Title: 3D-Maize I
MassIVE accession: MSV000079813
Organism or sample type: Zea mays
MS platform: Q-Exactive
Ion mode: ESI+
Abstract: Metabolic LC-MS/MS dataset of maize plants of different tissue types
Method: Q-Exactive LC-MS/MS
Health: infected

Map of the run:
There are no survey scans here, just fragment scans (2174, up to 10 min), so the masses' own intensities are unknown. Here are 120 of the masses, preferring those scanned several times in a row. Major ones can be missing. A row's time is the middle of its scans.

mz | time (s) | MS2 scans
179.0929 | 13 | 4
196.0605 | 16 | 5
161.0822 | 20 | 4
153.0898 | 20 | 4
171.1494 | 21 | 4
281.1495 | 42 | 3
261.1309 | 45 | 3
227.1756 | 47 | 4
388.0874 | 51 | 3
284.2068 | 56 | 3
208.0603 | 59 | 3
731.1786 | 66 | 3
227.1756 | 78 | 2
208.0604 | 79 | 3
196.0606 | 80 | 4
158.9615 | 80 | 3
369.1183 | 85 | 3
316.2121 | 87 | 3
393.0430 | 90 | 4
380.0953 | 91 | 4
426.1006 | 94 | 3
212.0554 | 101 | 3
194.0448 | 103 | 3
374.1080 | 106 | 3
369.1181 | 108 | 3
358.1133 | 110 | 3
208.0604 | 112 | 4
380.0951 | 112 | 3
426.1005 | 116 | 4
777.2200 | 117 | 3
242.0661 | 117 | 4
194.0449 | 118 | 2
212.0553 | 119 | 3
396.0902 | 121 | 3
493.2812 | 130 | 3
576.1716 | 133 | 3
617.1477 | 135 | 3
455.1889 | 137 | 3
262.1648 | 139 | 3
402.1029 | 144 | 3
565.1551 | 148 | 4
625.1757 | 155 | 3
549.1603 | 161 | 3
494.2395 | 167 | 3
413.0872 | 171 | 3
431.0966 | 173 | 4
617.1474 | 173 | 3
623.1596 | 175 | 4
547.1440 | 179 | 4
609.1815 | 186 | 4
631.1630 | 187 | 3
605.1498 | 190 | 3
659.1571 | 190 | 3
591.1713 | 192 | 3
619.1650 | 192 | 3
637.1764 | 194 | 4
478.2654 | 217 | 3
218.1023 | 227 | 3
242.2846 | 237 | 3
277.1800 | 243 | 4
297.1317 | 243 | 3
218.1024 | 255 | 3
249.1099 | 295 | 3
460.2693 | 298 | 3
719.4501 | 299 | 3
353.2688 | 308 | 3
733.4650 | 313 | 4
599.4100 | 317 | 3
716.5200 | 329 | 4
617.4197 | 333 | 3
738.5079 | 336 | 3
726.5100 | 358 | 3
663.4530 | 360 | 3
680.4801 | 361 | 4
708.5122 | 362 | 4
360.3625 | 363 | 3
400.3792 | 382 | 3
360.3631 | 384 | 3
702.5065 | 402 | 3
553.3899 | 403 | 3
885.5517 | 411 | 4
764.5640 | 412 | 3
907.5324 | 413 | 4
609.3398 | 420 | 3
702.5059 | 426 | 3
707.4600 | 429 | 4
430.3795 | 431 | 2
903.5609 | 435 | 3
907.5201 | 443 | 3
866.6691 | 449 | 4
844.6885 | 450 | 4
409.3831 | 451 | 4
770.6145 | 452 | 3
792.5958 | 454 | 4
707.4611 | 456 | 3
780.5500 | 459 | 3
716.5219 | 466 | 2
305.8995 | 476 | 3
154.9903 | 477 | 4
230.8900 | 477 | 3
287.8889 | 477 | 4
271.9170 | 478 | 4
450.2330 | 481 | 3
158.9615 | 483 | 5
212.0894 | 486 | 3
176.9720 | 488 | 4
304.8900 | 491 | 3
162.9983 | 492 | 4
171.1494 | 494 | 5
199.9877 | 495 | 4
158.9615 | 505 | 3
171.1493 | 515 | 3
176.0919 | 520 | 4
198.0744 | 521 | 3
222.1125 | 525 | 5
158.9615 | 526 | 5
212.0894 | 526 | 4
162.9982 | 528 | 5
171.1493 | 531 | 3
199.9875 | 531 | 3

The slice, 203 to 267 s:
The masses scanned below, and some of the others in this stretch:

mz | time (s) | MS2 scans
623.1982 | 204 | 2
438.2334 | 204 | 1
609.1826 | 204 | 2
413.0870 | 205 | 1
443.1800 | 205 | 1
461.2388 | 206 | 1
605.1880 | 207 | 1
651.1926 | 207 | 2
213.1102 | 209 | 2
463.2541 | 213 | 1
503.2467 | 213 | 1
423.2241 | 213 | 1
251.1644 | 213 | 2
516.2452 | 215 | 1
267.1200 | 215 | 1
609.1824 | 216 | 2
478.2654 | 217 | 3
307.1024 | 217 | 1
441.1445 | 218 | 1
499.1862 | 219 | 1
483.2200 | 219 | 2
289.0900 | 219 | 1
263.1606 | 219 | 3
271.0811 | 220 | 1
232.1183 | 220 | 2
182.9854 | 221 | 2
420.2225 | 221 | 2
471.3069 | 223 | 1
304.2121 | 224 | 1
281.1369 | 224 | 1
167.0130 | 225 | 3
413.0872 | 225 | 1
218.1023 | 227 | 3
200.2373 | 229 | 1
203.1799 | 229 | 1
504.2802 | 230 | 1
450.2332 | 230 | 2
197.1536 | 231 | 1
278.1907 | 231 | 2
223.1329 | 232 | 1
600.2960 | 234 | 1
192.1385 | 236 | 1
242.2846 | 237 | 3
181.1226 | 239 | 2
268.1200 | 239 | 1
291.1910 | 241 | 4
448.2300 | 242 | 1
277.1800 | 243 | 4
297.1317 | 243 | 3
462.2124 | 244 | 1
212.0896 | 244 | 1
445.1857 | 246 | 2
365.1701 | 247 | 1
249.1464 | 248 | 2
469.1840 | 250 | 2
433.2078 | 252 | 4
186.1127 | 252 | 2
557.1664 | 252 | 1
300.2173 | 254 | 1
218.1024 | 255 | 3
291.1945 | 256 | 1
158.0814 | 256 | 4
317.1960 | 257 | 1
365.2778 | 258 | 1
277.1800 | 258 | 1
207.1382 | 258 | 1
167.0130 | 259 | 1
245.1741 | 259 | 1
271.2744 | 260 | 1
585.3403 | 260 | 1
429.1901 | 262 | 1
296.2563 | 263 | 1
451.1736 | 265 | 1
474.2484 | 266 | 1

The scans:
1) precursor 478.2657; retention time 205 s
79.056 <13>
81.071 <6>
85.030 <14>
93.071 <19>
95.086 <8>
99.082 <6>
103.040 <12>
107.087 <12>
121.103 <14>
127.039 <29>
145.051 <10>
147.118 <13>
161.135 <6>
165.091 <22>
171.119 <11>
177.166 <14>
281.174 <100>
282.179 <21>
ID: Likely formula C22H36O10 ([M+NH4]+, ion C22H40NO10+). A better scan would help confirm this.
Fragment ions:
95.086 C7H11+
107.087 C8H11+
127.039 C6H7O3+
145.051 C6H9O4+
165.091 C10H13O2+
281.174 C16H25O4+

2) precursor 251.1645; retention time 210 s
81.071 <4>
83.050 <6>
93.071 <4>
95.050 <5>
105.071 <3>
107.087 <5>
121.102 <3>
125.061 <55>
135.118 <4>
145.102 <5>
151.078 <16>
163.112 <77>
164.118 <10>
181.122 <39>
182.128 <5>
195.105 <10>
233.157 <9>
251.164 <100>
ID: Likely formula C15H22O3 ([M+H]+, ion C15H23O3+).
Fragment ions:
83.050 C5H7O+
95.050 C6H7O+
105.071 C8H9+
121.102 C9H13+
145.102 C11H13+
163.112 C11H15O+ (loss of C4H8O2)
181.122 C11H17O2+ (loss of C4H6O)
251.164 C15H23O3+ precursor

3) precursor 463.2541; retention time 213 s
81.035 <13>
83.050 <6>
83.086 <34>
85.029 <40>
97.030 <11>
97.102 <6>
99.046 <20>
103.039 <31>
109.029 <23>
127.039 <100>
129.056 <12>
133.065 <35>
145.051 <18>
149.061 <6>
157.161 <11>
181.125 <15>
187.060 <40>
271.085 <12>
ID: Low-mass fragments fit 145.051 C7H5N4+, 127.039 C6H7O3+, 109.029 C6H5O2+, 103.039 C4H7O3+, 85.029 C4H5O2+, 83.086 C6H11+.

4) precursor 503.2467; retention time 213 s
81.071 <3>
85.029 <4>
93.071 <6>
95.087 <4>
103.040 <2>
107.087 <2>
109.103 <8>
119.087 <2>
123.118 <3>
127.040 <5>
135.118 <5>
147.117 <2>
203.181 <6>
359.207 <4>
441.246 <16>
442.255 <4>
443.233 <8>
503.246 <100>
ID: Tentative composition C20H35N6O9+. This spectrum alone may not be enough to confirm it.
Fragment ions:
81.071 C6H9+
85.029 C4H5O2+
93.071 C7H9+
103.040 C4H7O3+
127.040 C6H7O3+
135.118 C10H15+
147.117 C11H15+
441.246 C19H33N6O6+ (loss of CH2O3)
442.255 C19H34N6O6+•
503.246 C20H35N6O9+ precursor

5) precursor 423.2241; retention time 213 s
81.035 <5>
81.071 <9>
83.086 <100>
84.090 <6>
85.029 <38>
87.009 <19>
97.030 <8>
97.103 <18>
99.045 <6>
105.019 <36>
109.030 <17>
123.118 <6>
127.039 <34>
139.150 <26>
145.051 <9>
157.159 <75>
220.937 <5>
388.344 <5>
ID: Low-mass fragments fit 127.039 C6H7O3+, 105.019 C3H5O4+, 99.045 C5H7O2+, 85.029 C4H5O2+, 83.086 C6H11+.

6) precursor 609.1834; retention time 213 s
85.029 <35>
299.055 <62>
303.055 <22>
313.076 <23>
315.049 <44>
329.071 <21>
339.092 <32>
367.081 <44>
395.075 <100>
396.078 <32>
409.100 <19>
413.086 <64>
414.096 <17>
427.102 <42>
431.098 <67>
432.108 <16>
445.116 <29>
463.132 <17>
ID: Composition C28H33O15+; not identified further. Likely class: Flavonoids.
Fragment ions:
85.029 C4H5O2+
299.055 C16H11O6+
303.055 C8H15O12+
315.049 C16H11O7+
329.071 C10H17O12+
339.092 C12H19O11+
367.081 C20H15O7+
409.100 C15H21O13+
413.086 C21H17O9+
414.096 C21H18O9+•
427.102 C22H19O9+
431.098 C21H19O10+
432.108 C21H20O10+•
445.116 C22H21O10+

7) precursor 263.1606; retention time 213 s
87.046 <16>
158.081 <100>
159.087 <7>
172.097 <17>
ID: Tentative composition C11H23N2O5+.
Fragment ions:
158.081 C7H12NO3+
172.097 C8H14NO3+ (loss of C3H9NO2)
Candidates, with the chance of each:
NCCOCCOCCNC(=O)CCCC(=O)O as [M+H]+: 0.06
2-(butanoylamino)-5-ethoxy-5-oxopentanoic acid, CCCC(=O)NC(CCC(=O)OCC)C(=O)O as [M+NH4]+: 0.06
other: 0.88

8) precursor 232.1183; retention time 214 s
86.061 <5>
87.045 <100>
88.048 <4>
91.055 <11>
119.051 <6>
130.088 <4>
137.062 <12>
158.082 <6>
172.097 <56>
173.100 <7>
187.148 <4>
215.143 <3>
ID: Tentatively 2-[acetyl(2-acetyloxyethyl)amino]ethyl acetate, CC(=O)OCCN(CCOC(C)=O)C(C)=O (C10H17NO5, [M+H]+). This ion alone may not settle the call.
Fragment ions:
86.061 C4H8NO+
87.045 C4H7O2+
91.055 C7H7+
158.082 C7H12NO3+ (loss of C3H6O2)
172.097 C8H14NO3+ (loss of C2H4O2)

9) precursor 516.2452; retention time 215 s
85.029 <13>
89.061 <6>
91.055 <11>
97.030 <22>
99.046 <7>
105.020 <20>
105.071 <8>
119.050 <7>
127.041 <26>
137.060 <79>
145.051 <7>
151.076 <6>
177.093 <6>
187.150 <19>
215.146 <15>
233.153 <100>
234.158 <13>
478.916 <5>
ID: Likely formula C24H34O11 ([M+NH4]+, ion C24H38NO11+).
Fragment ions:
85.029 C4H5O2+
89.061 C4H9O2+
91.055 C7H7+
105.071 C8H9+
137.060 C8H9O2+
151.076 C9H11O2+
233.153 C15H21O2+

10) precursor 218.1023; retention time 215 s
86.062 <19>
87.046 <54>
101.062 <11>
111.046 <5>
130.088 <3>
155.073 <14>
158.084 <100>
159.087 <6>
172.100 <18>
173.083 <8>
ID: Tentative composition C9H16NO5+. This spectrum alone may not be enough to confirm it. Much of the strong signal is not assigned to this ion.

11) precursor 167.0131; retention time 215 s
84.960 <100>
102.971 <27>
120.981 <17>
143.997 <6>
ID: Reads as inorganic or metal-containing ion.

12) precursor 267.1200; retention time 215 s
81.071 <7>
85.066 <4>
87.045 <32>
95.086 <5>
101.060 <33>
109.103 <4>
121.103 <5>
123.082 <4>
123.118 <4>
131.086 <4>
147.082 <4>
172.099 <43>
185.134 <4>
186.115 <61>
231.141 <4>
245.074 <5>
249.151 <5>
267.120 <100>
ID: Tentative composition C12H20NaO5+. This spectrum alone may not be enough to confirm it.

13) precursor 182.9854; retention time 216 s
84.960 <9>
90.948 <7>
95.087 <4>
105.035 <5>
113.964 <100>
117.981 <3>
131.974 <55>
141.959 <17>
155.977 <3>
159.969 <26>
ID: Reads as inorganic or metal-containing ion.

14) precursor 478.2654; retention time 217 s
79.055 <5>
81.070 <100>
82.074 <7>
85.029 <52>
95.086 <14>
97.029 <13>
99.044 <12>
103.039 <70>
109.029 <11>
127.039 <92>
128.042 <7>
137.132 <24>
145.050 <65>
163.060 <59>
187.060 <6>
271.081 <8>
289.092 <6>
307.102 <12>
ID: Tentatively C=CC(C)(CCC=C(C)C)OC1OC(COC(=O)CC(C)(O)CC(=O)O)C(O)C(O)C1O or a related isomer (C22H36O10, [M+NH4]+).
Fragment ions:
79.055 C6H7+
81.070 C6H9+
85.029 C4H5O2+
95.086 C7H11+
97.029 C5H5O2+
99.044 C5H7O2+
103.039 C4H7O3+
109.029 C6H5O2+
127.039 C6H7O3+
137.132 C10H17+
145.050 C6H9O4+
163.060 C6H11O5+
187.060 C8H11O5+
289.092 C12H17O8+
307.102 C12H19O9+
Candidates for C22H36O10 [M+NH4]+, with the chance of each:
C=CC(C)(CCC=C(C)C)OC1OC(COC(=O)CC(C)(O)CC(=O)O)C(O)C(O)C1O: 0.37
CC(C)=CCCC(C)=CCOC1OC(COC(=O)CC(C)(O)CC(=O)O)C(O)C(O)C1O (in silico): 0.03
other: 0.60

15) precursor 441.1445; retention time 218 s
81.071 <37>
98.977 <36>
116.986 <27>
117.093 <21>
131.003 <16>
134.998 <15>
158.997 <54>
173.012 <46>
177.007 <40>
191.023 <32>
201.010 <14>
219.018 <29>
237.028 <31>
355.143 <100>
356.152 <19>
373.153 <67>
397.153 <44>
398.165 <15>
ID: Low-mass fragments fit 81.071 C6H9+.

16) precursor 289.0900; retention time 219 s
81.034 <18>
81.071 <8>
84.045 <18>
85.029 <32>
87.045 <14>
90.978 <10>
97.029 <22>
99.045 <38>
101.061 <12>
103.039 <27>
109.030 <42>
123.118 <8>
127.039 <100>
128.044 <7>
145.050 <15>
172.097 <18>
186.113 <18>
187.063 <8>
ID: Composition C12H17O8+; not identified further.
Fragment ions:
81.034 C5H5O+
85.029 C4H5O2+
87.045 C4H7O2+
97.029 C5H5O2+
99.045 C5H7O2+
103.039 C4H7O3+
127.039 C6H7O3+
145.050 C6H9O4+

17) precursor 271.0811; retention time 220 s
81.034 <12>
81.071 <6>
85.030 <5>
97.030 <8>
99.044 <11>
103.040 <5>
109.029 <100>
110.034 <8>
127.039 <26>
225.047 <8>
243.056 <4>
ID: Composition C12H15O7+; not identified further. This ion alone may not settle the call.
Fragment ions:
81.034 C5H5O+
99.044 C5H7O2+
109.029 C6H5O2+
127.039 C6H7O3+

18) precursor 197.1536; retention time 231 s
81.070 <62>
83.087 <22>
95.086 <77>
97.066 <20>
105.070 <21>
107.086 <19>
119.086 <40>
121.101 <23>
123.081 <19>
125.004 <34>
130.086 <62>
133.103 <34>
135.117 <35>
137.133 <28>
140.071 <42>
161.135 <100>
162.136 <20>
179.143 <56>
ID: Composition C12H21O2+; not identified further.

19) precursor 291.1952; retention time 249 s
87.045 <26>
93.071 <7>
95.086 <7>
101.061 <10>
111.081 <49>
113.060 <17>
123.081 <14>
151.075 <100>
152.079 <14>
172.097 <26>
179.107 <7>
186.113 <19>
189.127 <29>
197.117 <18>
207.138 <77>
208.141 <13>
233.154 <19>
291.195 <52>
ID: Composition C18H27O3+; not identified further. This ion alone may not settle the call.
Fragment ions:
87.045 C4H7O2+
95.086 C7H11+
111.081 C7H11O+
113.060 C6H9O2+
123.081 C8H11O+
151.075 C9H11O2+
179.107 C11H15O2+
189.127 C13H17O+
197.117 C11H17O3+ (loss of C7H10)
207.138 C13H19O2+ (loss of C5H8O)
233.154 C15H21O2+ (loss of C3H6O)
291.195 C18H27O3+ precursor

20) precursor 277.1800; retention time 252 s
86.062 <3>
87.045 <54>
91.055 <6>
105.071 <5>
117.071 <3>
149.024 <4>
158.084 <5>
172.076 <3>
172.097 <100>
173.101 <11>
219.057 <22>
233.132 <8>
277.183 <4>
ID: Tentative composition C17H25O3+. A better scan would help confirm this. Much of the strong signal is not assigned to this ion.

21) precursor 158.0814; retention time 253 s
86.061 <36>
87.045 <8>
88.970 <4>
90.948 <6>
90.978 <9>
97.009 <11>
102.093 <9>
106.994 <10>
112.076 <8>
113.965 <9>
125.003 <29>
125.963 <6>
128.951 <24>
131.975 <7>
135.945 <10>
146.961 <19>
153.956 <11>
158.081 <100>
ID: Composition C7H12NO3+; not identified further. This ion alone may not settle the call.

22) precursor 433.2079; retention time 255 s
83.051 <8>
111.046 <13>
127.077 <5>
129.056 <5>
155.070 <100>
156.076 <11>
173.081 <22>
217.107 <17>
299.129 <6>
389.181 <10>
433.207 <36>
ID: Tentatively 1,4,7,14,17,20-hexaoxacyclohexacosane-8,13,21,26-tetrone, O=C1CCCCC(=O)OCCOCCOC(=O)CCCCC(=O)OCCOCCO1 (C20H32O10, [M+H]+).
Fragment ions:
155.070 C8H11O3+
173.081 C8H13O4+
217.107 C10H17O5+
299.129 C18H19O4+
389.181 C18H29O9+ (loss of C2H4O)
433.207 C20H33O10+ precursor
Candidates for C20H32O10 [M+H]+, with the chance of each:
1,4,7,14,17,20-hexaoxacyclohexacosane-8,13,21,26-tetrone, O=C1CCCCC(=O)OCCOCCOC(=O)CCCCC(=O)OCCOCCO1: 0.67
other: 0.33

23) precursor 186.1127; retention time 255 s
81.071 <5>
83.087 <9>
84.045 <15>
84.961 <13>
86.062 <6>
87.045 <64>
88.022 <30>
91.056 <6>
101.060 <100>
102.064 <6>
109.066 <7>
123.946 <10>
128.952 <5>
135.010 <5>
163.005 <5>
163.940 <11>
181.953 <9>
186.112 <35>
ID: Tentative composition C9H16NO3+.
Fragment ions:
84.045 C4H6NO+
87.045 C4H7O2+ (loss of C5H9NO)
101.060 C5H9O2+ (loss of C4H7NO)
186.112 C9H16NO3+ precursor

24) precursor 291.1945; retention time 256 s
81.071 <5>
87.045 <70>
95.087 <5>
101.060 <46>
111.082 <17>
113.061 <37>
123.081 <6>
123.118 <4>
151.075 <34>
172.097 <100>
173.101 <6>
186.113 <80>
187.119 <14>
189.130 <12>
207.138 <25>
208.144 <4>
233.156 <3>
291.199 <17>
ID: Tentative composition C18H27O3+. Much of the strong signal is not assigned to this ion.

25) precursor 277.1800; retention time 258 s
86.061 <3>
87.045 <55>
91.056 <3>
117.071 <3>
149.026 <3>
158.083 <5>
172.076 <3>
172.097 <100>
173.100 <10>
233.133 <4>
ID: Tentative composition C17H25O3+. A better scan would help confirm this. Much of the strong signal is not assigned to this ion.

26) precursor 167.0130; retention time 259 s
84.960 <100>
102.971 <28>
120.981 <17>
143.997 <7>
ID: Reads as inorganic or metal-containing ion.

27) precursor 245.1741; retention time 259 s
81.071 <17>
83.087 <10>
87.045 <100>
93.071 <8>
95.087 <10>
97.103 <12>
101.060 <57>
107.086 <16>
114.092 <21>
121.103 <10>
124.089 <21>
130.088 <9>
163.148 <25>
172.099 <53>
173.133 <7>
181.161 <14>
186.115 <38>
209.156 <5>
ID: Composition C13H25O4+; not identified further. This ion alone may not settle the call.
Fragment ions:
81.071 C6H9+
87.045 C4H7O2+
93.071 C7H9+
101.060 C5H9O2+
107.086 C8H11+
163.148 C12H19+
173.133 C13H17+

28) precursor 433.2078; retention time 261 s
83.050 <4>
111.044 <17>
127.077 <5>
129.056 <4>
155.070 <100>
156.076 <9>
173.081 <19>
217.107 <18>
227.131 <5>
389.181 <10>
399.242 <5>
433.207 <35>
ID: Tentatively 1,4,7,14,17,20-hexaoxacyclohexacosane-8,13,21,26-tetrone, O=C1CCCCC(=O)OCCOCCOC(=O)CCCCC(=O)OCCOCCO1 (C20H32O10, [M+H]+). Likely class: Carboxylic acids and derivatives.
Fragment ions:
111.044 C6H7O2+
129.056 C6H9O3+
155.070 C8H11O3+
173.081 C8H13O4+
217.107 C10H17O5+
389.181 C18H29O9+ (loss of C2H4O)
433.207 C20H33O10+ precursor
Candidates for C20H32O10 [M+H]+, with the chance of each:
1,4,7,14,17,20-hexaoxacyclohexacosane-8,13,21,26-tetrone, O=C1CCCCC(=O)OCCOCCOC(=O)CCCCC(=O)OCCOCCO1: 0.66
other: 0.34

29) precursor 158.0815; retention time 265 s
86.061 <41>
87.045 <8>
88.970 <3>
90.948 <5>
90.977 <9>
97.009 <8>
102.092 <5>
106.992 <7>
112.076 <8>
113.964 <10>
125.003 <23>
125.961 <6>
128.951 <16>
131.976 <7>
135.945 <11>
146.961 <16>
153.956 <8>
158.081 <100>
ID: Tentative composition C7H12NO3+. This ion alone may not settle the call.

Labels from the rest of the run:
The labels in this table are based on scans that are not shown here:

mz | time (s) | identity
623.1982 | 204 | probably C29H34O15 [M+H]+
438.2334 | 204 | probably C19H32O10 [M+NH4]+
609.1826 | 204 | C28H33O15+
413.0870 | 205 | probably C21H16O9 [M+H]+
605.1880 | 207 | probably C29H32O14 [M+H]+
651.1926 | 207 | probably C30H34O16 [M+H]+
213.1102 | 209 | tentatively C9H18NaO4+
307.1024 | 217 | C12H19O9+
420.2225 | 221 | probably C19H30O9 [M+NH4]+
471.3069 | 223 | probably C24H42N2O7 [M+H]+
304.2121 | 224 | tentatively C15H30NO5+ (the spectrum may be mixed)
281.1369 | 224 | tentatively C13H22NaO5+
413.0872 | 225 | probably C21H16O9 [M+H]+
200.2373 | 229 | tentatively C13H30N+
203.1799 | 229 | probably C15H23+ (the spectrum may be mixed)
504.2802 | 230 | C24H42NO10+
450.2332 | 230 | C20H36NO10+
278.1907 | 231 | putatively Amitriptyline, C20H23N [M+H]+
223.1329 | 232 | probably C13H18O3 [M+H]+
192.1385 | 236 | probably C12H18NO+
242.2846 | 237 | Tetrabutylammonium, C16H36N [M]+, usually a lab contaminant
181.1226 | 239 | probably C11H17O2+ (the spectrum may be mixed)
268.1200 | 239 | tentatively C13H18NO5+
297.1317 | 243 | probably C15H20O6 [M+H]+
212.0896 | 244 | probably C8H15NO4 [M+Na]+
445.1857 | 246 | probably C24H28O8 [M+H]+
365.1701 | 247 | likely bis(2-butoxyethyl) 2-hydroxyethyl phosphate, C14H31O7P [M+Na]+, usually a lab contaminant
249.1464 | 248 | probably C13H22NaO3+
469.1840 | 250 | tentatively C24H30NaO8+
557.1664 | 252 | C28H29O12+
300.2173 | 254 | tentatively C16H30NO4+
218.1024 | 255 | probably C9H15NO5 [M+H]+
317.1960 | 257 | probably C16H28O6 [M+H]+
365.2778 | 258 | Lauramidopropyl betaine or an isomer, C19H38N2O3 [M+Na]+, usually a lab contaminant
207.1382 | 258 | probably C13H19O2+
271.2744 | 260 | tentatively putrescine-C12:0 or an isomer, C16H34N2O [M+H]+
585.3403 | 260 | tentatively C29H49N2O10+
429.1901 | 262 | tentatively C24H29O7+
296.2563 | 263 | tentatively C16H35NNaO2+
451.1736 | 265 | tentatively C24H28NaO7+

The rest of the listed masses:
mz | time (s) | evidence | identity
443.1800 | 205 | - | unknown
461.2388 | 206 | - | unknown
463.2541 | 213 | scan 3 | unknown
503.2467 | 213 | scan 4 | tentatively C20H35N6O9+
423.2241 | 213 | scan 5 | unknown
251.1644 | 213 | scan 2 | probably C15H22O3 [M+H]+
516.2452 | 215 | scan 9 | probably C24H34O11 [M+NH4]+
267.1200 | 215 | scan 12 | tentatively C12H20NaO5+
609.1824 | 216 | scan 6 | C28H33O15+
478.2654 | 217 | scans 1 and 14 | tentatively C=CC(C)(CCC=C(C)C)OC1OC(COC(=O)CC(C)(O)CC(=O)O)C(O)C(O)C1O or an isomer, C22H36O10 [M+NH4]+
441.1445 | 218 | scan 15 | unknown
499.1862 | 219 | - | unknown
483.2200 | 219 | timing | probably [M+Na]+ of the molecule that gives 478.2654 (C22H36O10)
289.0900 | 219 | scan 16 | C12H17O8+
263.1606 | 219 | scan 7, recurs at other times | tentatively C11H23N2O5+ (perhaps background, or a peak's tail)
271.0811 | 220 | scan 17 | probably C12H15O7+
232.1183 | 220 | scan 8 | tentatively 2-[acetyl(2-acetyloxyethyl)amino]ethyl acetate, C10H17NO5 [M+H]+, usually a lab contaminant
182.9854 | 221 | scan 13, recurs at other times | probably an inorganic or metal-containing ion (perhaps background, or a peak's tail)
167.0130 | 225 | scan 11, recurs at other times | probably an inorganic or metal-containing ion (perhaps background, or a peak's tail)
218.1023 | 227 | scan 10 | tentatively C9H16NO5+ (the spectrum may be mixed)
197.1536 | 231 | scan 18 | probably C12H21O2+
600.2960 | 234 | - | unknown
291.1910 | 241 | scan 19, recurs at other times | probably C18H27O3+ (perhaps background, or a peak's tail)
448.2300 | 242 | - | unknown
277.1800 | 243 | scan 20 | tentatively C17H25O3+ (the spectrum may be mixed)
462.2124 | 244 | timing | probably [M+NH4]+ of the molecule that gives 445.1857 (C24H28O8)
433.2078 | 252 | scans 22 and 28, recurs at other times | tentatively 1,4,7,14,17,20-hexaoxacyclohexacosane-8,13,21,26-tetrone, C20H32O10 [M+H]+, usually a lab contaminant (perhaps background, or a peak's tail)
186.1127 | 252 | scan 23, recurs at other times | tentatively C9H16NO3+ (perhaps background, or a peak's tail)
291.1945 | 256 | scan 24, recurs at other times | tentatively C18H27O3+ (the spectrum may be mixed) (perhaps background, or a peak's tail)
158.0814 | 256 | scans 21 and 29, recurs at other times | probably C7H12NO3+ (perhaps background, or a peak's tail)
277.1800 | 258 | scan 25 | tentatively C17H25O3+ (the spectrum may be mixed)
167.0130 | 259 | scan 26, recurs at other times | probably an inorganic or metal-containing ion (perhaps background, or a peak's tail)
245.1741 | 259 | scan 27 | probably C13H25O4+
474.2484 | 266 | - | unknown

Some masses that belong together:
- At 217 s, 2 masses probably come from one molecule, tentatively C=CC(C)(CCC=C(C)C)OC1OC(COC(=O)CC(C)(O)CC(=O)O)C(O)C(O)C1O or an isomer (C22H36O10): 478.2654 [M+NH4]+ and 483.2200 [M+Na]+.
- At 246 s, 2 masses probably come from one molecule, C24H28O8: 445.1857 [M+H]+ and 462.2124 [M+NH4]+.